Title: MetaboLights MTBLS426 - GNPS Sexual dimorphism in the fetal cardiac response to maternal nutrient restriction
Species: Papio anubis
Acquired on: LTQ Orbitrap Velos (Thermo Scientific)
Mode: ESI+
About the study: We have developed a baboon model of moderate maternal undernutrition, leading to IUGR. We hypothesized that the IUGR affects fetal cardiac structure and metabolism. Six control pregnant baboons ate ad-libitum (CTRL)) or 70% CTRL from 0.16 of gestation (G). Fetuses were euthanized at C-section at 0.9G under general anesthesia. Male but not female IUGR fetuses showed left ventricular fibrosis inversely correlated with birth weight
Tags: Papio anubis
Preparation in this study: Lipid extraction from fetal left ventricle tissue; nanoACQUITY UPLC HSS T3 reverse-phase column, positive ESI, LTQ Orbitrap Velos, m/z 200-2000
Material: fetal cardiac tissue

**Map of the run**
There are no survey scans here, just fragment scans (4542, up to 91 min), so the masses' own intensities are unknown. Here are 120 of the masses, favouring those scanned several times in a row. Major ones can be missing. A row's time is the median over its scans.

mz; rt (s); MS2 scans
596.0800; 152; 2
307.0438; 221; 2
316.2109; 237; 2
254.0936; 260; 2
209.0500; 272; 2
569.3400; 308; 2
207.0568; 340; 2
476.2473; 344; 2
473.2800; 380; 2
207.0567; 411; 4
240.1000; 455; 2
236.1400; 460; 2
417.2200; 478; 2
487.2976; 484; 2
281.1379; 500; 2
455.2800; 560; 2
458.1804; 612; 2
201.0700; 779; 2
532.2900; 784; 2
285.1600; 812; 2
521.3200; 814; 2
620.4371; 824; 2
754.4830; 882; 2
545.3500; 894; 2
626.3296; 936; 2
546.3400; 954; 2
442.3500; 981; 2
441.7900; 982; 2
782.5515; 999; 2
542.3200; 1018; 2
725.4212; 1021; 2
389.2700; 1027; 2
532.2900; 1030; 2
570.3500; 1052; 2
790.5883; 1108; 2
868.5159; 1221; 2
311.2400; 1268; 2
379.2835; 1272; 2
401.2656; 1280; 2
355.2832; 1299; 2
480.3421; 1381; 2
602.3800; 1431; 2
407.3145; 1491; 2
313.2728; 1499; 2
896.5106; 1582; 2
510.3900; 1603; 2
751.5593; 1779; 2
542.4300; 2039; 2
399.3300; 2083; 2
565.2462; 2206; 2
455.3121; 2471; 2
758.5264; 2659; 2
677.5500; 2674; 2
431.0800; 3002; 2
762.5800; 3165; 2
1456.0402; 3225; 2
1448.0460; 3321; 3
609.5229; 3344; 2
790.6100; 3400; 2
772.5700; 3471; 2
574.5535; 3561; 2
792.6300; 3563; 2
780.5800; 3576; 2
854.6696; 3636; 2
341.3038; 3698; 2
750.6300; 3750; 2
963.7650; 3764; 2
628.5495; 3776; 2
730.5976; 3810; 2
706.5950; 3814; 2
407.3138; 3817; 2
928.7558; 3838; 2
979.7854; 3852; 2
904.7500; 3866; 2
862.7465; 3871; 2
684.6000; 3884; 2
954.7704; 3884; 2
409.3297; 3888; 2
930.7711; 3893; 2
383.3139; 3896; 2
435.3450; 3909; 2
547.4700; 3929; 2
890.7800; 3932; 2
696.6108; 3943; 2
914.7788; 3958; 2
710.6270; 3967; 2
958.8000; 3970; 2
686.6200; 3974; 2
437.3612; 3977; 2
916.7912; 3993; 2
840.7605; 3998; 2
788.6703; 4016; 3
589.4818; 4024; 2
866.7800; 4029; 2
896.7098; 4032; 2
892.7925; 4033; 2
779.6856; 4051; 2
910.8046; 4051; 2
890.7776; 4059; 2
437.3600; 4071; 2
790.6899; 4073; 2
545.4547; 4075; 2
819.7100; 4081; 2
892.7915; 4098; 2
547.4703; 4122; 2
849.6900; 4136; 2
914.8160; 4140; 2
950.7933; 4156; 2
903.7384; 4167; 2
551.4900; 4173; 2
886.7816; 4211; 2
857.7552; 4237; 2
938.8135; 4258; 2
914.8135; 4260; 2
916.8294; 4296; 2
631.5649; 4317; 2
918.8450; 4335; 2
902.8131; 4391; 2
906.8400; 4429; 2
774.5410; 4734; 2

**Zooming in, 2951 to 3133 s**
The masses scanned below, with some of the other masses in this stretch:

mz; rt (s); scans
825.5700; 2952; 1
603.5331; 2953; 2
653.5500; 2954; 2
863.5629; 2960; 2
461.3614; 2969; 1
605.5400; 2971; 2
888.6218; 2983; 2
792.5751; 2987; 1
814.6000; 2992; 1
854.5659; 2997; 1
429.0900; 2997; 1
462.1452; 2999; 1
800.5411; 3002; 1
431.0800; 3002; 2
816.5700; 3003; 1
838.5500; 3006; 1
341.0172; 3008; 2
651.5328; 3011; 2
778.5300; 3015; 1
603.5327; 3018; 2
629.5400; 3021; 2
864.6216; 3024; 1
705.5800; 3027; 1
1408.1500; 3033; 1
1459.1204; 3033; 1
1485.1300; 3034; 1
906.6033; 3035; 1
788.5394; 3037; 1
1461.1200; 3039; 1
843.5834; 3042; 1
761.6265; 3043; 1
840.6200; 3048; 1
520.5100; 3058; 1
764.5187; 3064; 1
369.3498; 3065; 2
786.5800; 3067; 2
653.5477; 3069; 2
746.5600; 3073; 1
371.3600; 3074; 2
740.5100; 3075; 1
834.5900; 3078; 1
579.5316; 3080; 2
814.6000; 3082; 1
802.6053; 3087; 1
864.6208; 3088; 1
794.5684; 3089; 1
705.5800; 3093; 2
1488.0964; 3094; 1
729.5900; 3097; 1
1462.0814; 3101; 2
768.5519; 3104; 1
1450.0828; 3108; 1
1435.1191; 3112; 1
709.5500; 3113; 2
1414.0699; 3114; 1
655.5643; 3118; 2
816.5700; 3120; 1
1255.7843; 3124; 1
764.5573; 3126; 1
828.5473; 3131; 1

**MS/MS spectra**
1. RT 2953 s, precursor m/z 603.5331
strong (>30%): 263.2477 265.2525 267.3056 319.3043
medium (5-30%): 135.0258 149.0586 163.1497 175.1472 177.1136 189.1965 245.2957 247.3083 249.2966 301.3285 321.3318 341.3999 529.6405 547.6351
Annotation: Ion formula probably C39H71O4+. Some main peaks are unassigned, so the spectrum may be mixed.

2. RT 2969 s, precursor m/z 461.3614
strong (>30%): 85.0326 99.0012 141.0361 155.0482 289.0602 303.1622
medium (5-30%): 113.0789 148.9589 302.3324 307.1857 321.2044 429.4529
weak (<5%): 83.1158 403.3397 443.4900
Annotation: Ion formula probably C29H49O4+. This spectrum alone may not be enough to confirm it. Some main peaks are unassigned, so the spectrum may be mixed.

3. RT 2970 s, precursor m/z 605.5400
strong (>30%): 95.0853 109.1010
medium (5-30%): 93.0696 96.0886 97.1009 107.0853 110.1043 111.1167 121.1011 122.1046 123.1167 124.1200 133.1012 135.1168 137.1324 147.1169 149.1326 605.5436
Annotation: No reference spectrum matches. No confident formula. Low-mass fragments fit 149.1326 C11H17+, 147.1169 C11H15+, 137.1324 C10H17+, 135.1168 C10H15+, 133.1012 C10H13+, 123.1167 C9H15+, 121.1011 C9H13+, 111.1167 C8H15+, 109.1010 C8H13+, 107.0853 C8H11+, 97.1009 C7H13+, 95.0853 C7H11+, 93.0696 C7H9+.

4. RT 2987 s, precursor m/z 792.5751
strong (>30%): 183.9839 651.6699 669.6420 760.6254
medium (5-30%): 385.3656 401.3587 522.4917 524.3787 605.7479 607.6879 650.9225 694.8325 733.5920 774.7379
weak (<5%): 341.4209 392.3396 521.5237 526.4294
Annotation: Ion formula probably C42H83NO10P+. A better scan would help confirm this. Some main peaks are unassigned, so the spectrum may be mixed.

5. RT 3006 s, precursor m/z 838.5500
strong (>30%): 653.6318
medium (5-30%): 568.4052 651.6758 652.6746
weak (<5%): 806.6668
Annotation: Ion formula probably C46H79NO10P+. What was isolated is the M+2 isotope of that ion.

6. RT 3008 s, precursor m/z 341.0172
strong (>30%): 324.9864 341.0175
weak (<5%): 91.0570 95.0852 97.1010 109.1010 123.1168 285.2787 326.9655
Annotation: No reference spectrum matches. Ranked ion formulas (unconfirmed): C10H15O9P2+, score 0.49. Low-mass fragments fit 109.1010 C8H13+, 95.0852 C7H11+.

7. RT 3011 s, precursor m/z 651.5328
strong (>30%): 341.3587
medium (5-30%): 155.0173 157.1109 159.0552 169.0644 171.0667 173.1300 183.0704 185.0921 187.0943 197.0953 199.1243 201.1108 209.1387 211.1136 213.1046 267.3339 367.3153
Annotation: Composition C43H71O4+; not identified further. A better scan would help confirm this. Some main peaks are unassigned, so the spectrum may be mixed.

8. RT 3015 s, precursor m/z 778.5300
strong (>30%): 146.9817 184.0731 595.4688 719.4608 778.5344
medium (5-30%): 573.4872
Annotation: Ion formula probably C42H78NNaO8P+. Confidence 0.51.
Peak formulas, by exact mass:
  146.9817 C2H5NaO4P+
  719.4608 C39H69NaO8P+ loss of C3H9N
  778.5344 precursor

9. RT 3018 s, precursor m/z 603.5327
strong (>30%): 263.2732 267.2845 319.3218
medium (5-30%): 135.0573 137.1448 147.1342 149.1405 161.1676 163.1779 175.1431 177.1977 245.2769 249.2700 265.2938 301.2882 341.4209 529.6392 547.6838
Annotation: Ion formula probably C39H71O4+. Some main peaks are unassigned, so the spectrum may be mixed.

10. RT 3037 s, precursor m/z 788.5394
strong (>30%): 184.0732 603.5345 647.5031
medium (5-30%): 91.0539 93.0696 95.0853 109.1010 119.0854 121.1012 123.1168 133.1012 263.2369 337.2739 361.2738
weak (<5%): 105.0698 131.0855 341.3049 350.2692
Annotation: Lipid: PS 36:2 (C42H78NO10P, [M+H]+).
Peak formulas, by exact mass:
  91.0539 C7H7+
  93.0696 C7H9+
  95.0853 C7H11+
  105.0698 C8H9+
  109.1010 C8H13+
  119.0854 C9H11+
  121.1012 C9H13+
  123.1168 C9H15+
  131.0855 C10H11+
  133.1012 C10H13+
  263.2369 C18H31O+
  337.2739 C21H37O3+
  341.3049 C21H41O3+
  350.2692 C21H36NO3+
  361.2738 C23H37O3+
  603.5345 C39H71O4+

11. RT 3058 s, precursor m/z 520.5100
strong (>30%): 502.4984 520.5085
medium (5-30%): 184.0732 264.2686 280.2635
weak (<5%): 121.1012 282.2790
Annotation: Composition C34H66NO2+; not identified further. Confidence 1.00. Class: Sphingolipids.
Peak formulas, by exact mass:
  264.2686 C18H34N+
  280.2635 C18H34NO+
  502.4984 C34H64NO+ loss of H2O
  520.5085 precursor

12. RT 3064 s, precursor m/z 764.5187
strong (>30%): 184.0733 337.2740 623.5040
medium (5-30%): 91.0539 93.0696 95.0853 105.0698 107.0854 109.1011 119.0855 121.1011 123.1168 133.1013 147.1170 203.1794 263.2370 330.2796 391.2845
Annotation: Composition C43H75NO8P+; not identified further. Confidence 1.00.
Peak formulas, by exact mass:
  91.0539 C7H7+
  93.0696 C7H9+
  95.0853 C7H11+
  105.0698 C8H9+
  107.0854 C8H11+
  109.1011 C8H13+
  119.0855 C9H11+
  121.1011 C9H13+
  123.1168 C9H15+
  133.1013 C10H13+
  147.1170 C11H15+
  184.0733 C5H15NO4P+
  203.1794 C15H23+
  263.2370 C18H31O+
  330.2796 C22H36NO+
  337.2740 C21H37O3+
  391.2845 C24H39O4+
  623.5040 C41H67O4+

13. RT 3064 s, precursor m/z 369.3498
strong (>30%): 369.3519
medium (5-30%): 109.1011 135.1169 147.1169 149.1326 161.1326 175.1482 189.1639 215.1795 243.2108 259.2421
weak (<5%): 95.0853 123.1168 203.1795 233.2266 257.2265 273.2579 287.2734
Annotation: Composition C27H45+; not identified further. Confidence 1.00.
Peak formulas, by exact mass:
  95.0853 C7H11+
  109.1011 C8H13+
  123.1168 C9H15+
  135.1169 C10H15+
  147.1169 C11H15+
  149.1326 C11H17+
  161.1326 C12H17+
  175.1482 C13H19+
  189.1639 C14H21+
  203.1795 C15H23+
  215.1795 C16H23+
  233.2266 C17H29+
  243.2108 C18H27+
  257.2265 C19H29+
  259.2421 C19H31+
  273.2579 C20H33+ loss of C7H12
  287.2734 C21H35+ loss of C6H10
  369.3519 precursor

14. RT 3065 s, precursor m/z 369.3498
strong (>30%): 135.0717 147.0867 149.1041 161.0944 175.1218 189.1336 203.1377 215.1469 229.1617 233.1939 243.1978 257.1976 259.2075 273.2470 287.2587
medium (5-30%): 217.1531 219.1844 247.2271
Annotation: Composition C27H45+; not identified further. A better scan would help confirm this. Some main peaks are unassigned, so the spectrum may be mixed.

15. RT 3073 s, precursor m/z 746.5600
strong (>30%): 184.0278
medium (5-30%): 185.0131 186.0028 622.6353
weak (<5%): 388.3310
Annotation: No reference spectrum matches. Ranked ion formulas (unconfirmed): C41H82NO6P2+, score 0.21.

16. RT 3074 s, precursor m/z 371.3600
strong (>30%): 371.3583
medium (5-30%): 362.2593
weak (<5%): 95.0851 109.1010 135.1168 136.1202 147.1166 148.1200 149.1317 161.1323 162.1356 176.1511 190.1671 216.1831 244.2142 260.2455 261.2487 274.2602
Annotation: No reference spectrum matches. No confident formula. Low-mass fragments fit 161.1323 C12H17+, 149.1317 C11H17+, 147.1166 C11H15+, 135.1168 C10H15+, 109.1010 C8H13+, 95.0851 C7H11+.

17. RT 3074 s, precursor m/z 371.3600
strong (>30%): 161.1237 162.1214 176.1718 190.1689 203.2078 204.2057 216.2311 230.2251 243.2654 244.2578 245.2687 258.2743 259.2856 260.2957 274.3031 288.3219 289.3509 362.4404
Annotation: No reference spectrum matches. No confident formula.

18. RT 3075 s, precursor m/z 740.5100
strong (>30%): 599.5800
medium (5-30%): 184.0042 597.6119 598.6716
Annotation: Ion formula probably C41H73NO8P+. What was isolated is the M+2 isotope of that ion.

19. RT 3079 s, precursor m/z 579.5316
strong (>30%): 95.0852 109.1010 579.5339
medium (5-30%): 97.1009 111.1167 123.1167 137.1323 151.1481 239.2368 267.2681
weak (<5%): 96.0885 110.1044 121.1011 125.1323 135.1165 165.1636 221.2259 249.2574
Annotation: Ion formula probably C37H71O4+.
Peak formulas, by exact mass:
  95.0852 C7H11+
  97.1009 C7H13+
  109.1010 C8H13+
  111.1167 C8H15+
  121.1011 C9H13+
  123.1167 C9H15+
  125.1323 C9H17+
  135.1165 C10H15+
  137.1323 C10H17+
  151.1481 C11H19+
  221.2259 C16H29+
  239.2368 C16H31O+
  249.2574 C18H33+
  267.2681 C18H35O+
  579.5339 precursor

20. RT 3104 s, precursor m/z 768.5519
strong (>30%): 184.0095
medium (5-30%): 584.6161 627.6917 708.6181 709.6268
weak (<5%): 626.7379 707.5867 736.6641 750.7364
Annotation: Ion formula probably C43H79NO8P+.

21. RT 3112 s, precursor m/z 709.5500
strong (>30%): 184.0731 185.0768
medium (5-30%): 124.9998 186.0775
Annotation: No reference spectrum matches. Ranked ion formulas (unconfirmed): C37H78N2O8P+, score 0.09.

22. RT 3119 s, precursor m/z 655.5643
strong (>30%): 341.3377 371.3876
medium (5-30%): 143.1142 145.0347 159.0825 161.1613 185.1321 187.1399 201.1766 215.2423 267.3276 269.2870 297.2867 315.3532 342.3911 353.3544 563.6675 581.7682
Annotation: Composition C43H75O4+; not identified further. A better scan would help confirm this. Some main peaks are unassigned, so the spectrum may be mixed.

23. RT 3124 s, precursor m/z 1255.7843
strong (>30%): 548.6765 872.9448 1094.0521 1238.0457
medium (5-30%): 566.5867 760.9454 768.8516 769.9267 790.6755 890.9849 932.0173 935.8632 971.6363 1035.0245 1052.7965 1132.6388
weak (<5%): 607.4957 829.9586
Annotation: Ion formula probably C62H115N2O23+. This ion alone may not settle the call. Some main peaks are unassigned, so the spectrum may be mixed.

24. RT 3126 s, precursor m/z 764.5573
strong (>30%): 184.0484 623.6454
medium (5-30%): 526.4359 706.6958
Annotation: C44H79NO7P+; most likely C44H80NO8P as [M+H-H2O]+. No structure assigned. Confidence 0.72.
Peak formulas, by exact mass:
  526.4359 C31H61NO3P+

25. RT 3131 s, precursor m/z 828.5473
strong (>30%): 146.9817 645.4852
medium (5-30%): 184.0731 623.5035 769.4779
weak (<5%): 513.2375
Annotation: C46H80NNaO8P+; most likely C46H80NO8P as [M+Na]+. No structure assigned. Confidence 0.98.
Peak formulas, by exact mass:
  146.9817 C2H5NaO4P+
  513.2375 C27H39NaO6P+
  769.4779 C43H71NaO8P+ loss of C3H9N

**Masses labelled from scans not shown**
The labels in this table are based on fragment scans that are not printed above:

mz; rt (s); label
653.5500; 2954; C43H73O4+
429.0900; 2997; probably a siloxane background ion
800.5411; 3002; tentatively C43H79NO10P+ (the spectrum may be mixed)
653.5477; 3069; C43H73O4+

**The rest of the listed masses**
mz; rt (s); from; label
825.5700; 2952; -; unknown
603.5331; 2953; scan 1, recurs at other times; tentatively C39H71O4+ (the spectrum may be mixed) (perhaps background, or a peak's tail)
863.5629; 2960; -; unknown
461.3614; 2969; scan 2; tentatively C29H49O4+ (the spectrum may be mixed)
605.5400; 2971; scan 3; unknown
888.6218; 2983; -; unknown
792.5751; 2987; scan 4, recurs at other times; tentatively C42H83NO10P+ (the spectrum may be mixed) (perhaps background, or a peak's tail)
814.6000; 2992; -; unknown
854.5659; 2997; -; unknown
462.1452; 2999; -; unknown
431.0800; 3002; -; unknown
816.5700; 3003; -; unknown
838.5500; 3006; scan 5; perhaps an isotope peak of C46H79NO10P+
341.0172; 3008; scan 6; unknown
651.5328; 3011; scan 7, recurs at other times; probably C43H71O4+ (the spectrum may be mixed) (perhaps background, or a peak's tail)
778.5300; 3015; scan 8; tentatively C42H78NNaO8P+
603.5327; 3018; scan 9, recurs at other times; tentatively C39H71O4+ (the spectrum may be mixed) (perhaps background, or a peak's tail)
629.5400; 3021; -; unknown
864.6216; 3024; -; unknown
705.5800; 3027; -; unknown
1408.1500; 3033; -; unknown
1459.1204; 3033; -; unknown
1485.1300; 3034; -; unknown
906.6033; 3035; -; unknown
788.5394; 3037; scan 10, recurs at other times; PS 36:2, C42H78NO10P [M+H]+ (perhaps background, or a peak's tail)
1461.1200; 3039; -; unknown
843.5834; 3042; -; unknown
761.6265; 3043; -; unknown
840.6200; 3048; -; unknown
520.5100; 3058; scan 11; C34H66NO2+
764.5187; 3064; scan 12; C43H75NO8P+
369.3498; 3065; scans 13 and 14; C27H45+
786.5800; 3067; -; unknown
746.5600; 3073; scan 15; unknown
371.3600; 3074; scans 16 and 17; unknown
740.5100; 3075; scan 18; perhaps an isotope peak of C41H73NO8P+
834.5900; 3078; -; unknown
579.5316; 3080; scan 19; tentatively C37H71O4+
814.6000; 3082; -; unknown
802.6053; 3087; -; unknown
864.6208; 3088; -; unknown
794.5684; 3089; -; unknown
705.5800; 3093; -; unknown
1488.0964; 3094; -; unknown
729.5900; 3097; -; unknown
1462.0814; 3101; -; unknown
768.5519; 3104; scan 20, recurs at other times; tentatively C43H79NO8P+ (perhaps background, or a peak's tail)
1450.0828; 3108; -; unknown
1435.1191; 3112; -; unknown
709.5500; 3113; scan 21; unknown
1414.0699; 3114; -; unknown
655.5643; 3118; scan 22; probably C43H75O4+ (the spectrum may be mixed)
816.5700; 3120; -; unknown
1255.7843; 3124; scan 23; tentatively C62H115N2O23+ (the spectrum may be mixed)
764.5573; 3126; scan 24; probably C44H80NO8P [M+H-H2O]+
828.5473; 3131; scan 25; probably C46H80NO8P [M+Na]+